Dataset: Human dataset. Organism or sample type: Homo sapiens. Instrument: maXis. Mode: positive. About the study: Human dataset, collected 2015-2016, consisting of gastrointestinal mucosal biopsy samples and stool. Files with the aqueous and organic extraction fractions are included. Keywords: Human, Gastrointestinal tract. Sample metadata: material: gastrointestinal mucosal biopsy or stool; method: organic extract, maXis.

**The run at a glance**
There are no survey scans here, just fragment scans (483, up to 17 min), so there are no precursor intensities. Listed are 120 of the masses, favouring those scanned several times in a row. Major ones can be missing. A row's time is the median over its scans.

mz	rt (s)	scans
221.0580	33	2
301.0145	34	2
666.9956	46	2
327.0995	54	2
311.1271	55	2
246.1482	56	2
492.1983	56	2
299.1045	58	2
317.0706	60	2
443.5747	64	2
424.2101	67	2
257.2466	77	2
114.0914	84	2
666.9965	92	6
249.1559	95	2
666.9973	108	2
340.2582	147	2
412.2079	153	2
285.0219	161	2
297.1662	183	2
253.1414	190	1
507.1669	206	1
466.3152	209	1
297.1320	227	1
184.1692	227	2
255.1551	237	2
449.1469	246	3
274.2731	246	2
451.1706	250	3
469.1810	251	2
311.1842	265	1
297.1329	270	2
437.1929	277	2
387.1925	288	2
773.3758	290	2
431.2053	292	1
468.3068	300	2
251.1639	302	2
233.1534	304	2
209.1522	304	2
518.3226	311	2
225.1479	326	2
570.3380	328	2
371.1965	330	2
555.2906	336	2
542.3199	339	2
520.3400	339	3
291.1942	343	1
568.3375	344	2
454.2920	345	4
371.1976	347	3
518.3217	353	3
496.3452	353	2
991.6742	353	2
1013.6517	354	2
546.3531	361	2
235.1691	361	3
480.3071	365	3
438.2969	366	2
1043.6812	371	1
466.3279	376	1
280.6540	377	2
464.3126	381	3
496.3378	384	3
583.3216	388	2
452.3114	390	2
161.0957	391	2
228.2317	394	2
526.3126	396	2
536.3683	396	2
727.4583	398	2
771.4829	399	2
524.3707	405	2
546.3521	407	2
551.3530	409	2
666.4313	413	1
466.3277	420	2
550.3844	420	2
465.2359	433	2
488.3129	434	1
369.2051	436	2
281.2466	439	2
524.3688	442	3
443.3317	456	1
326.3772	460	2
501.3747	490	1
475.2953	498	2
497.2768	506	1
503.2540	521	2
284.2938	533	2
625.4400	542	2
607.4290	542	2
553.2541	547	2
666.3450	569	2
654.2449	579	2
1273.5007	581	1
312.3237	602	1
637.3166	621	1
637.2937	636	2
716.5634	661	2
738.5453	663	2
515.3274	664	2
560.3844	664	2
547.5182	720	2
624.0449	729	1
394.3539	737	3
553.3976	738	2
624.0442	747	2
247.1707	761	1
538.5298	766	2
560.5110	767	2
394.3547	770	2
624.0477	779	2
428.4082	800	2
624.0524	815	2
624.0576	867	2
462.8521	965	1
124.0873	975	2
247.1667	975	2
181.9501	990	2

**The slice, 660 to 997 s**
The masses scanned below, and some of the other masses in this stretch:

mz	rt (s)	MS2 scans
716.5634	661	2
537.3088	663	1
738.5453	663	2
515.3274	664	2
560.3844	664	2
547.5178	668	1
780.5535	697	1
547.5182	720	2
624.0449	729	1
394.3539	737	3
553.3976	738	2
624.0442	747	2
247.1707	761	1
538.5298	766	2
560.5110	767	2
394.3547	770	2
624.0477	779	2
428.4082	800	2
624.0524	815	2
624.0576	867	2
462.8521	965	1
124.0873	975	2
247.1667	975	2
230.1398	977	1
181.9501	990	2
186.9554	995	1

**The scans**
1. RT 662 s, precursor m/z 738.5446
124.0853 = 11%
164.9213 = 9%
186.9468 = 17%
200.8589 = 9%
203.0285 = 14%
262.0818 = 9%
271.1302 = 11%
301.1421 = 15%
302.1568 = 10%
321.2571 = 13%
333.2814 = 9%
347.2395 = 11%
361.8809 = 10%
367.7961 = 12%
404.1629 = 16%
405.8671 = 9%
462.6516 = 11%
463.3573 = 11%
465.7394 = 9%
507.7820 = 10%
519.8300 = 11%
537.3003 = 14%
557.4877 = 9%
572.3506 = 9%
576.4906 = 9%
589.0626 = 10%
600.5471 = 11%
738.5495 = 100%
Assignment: The ion is C40H77NNaO9+. This ion alone may not settle the call.

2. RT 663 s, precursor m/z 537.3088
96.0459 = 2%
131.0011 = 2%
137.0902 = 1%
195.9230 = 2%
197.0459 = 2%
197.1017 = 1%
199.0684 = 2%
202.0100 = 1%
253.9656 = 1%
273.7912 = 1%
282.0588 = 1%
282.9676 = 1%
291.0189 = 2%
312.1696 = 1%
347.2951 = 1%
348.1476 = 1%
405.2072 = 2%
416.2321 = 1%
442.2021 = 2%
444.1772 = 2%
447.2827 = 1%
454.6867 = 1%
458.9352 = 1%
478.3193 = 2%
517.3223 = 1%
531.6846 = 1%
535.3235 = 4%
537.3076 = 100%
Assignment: Best ion formula, uncertain: C31H47NaO4P+. This ion alone may not settle the call.

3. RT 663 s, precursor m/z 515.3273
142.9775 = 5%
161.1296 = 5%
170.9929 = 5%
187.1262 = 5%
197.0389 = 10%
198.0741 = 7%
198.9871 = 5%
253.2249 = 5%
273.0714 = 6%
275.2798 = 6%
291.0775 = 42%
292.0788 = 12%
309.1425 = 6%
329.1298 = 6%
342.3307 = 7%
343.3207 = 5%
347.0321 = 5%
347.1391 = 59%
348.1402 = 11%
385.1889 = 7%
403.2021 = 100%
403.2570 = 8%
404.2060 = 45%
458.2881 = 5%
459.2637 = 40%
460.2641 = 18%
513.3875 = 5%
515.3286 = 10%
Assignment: Fragment formulas: 403.2021 C23H32O4P+, 347.1391 C19H24O4P+. Ion C31H48O4P+, likely [M+H]+ of C31H47O4P; structure open.
Ranked candidates for C31H47O4P [M+H]+: 6% CC(=O)CP(=O)(Oc1ccc(C(C)(C)C)cc1C(C)(C)C)Oc1ccc(C(C)(C)C)cc1C(C)(C)C (in silico) | 6% CC(C)(C)c1cc2c(c(C(C)(C)C)c1)OP(=O)(O)Oc1c(cc(C(C)(C)C)cc1C(C)(C)C)CCC2 | 88% something else

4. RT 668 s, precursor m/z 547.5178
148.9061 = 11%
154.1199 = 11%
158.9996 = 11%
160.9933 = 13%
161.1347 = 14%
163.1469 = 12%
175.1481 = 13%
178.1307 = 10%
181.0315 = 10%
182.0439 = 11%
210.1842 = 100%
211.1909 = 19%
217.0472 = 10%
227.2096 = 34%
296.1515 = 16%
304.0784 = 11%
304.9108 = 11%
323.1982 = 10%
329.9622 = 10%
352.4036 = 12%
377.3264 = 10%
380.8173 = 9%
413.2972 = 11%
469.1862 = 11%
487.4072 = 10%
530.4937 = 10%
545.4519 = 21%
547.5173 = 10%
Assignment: Ranked ion formulas (unconfirmed): C35H67N2O2+ 0.67. If right, neutral C35H66N2O2, [M+H]+. Under C35H67N2O2+: peaks explained: 227.2096 C13H27N2O+, 210.1842 C13H24NO+.

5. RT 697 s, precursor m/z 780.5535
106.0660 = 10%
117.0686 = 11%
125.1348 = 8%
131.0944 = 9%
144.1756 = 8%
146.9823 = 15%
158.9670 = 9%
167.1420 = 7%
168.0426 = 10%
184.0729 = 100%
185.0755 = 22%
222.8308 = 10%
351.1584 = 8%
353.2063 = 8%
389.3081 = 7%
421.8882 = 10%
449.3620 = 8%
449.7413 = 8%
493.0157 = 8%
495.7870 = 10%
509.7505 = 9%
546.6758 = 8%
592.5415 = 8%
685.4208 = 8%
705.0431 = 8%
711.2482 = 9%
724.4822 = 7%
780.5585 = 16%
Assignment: Fragments: 184.0729 C5H15NO4P+, 117.0686 C9H9+. Ion C44H79NO8P+, likely [M+H]+ of C44H78NO8P; structure open.

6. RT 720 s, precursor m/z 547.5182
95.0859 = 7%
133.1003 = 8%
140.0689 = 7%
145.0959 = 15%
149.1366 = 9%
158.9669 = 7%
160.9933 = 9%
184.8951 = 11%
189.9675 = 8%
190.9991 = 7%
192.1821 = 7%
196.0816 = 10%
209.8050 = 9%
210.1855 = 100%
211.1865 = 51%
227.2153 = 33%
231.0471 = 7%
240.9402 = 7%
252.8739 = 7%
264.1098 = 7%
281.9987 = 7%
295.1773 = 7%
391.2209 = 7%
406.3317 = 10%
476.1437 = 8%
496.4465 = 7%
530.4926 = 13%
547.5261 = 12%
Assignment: Mass differences fit NH3 to 530.4926. By mass alone: 145.0959 C6H13N2O2+, 95.0859 C7H11+.

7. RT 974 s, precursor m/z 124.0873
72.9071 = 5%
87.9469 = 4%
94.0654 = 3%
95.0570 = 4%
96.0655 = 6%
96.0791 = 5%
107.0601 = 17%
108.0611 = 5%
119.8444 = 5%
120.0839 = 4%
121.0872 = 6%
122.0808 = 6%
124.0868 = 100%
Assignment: Ion C6H10N3+, likely [M+H]+ of C6H9N3; structure open.

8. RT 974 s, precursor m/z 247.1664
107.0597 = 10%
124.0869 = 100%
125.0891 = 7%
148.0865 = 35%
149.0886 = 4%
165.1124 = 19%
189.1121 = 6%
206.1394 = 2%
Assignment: Appears at about the same time as scan 7, and together they fit one molecule, C6H9N3, as [M+H]+ there and [2M+H]+ here. So this ion is probably C12H19N6+.

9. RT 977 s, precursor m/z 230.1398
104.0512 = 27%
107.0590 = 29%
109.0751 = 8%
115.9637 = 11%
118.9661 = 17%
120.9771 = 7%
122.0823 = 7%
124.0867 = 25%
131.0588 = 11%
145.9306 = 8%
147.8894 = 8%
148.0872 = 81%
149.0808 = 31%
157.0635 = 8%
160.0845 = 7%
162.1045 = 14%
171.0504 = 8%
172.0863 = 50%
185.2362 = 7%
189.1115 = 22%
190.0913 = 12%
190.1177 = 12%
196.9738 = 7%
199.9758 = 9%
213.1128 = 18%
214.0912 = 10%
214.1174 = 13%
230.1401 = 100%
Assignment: [M+H]+ of C12H15N5; best candidate, uncertain: Cc1cc(Nc2cc(C)nc(C)n2)nc(C)n1. Class: Diazines. A better scan would help confirm this.
Ranked candidates for C12H15N5 [M+H]+: 56% Cc1cc(Nc2cc(C)nc(C)n2)nc(C)n1 | 4% Cc1cc(C)nc(Nc2nc(C)cc(C)n2)n1 | 40% something else

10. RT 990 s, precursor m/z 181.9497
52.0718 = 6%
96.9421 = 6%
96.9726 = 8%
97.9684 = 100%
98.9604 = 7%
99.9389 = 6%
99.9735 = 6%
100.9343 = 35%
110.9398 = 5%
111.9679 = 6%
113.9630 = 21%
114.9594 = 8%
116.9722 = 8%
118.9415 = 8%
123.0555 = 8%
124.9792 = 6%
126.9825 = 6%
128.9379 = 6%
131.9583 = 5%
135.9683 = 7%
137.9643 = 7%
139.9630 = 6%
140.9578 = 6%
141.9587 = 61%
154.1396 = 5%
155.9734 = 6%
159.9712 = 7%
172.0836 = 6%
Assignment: Reads as inorganic or metal-containing ion.

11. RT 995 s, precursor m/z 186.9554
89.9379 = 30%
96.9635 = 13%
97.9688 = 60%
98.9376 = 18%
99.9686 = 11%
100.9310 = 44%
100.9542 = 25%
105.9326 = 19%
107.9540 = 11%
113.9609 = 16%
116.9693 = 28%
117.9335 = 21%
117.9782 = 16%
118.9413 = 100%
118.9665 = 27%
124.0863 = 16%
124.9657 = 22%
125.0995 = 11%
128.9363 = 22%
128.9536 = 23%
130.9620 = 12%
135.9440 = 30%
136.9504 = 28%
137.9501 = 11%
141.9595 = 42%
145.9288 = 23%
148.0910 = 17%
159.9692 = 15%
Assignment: Reads as inorganic or metal-containing ion.

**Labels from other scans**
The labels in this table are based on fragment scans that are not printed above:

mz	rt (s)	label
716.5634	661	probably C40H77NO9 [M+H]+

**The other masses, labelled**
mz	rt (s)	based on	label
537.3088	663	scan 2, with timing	probably [M+Na]+ of the molecule that gives 515.3274 (C31H47O4P)
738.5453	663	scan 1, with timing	probably [M+Na]+ of the molecule that gives 716.5634 (C40H77NO9)
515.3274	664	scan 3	probably C31H47O4P [M+H]+
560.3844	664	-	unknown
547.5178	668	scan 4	unknown
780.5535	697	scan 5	probably C44H78NO8P [M+H]+
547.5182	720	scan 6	unknown
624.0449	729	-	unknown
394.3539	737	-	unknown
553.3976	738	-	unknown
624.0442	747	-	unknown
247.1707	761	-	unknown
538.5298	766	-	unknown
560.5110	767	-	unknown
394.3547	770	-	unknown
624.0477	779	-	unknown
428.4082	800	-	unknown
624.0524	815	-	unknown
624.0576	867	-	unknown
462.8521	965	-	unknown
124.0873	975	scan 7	probably C6H9N3 [M+H]+
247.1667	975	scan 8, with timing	probably [2M+H]+ of the molecule that gives 124.0873 (C6H9N3)
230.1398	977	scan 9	tentatively Cc1cc(Nc2cc(C)nc(C)n2)nc(C)n1, C12H15N5 [M+H]+
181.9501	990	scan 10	probably an inorganic or metal-containing ion
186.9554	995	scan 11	probably an inorganic or metal-containing ion

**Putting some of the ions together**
- At 661 s, 2 masses probably come from one molecule, C40H77NO9: 716.5634 [M+H]+ and 738.5453 [M+Na]+.
- At 664 s, 2 masses probably come from one molecule, C31H47O4P: 515.3274 [M+H]+ and 537.3088 [M+Na]+.
- At 975 s, 2 masses probably come from one molecule, C6H9N3: 124.0873 [M+H]+ and 247.1667 [2M+H]+.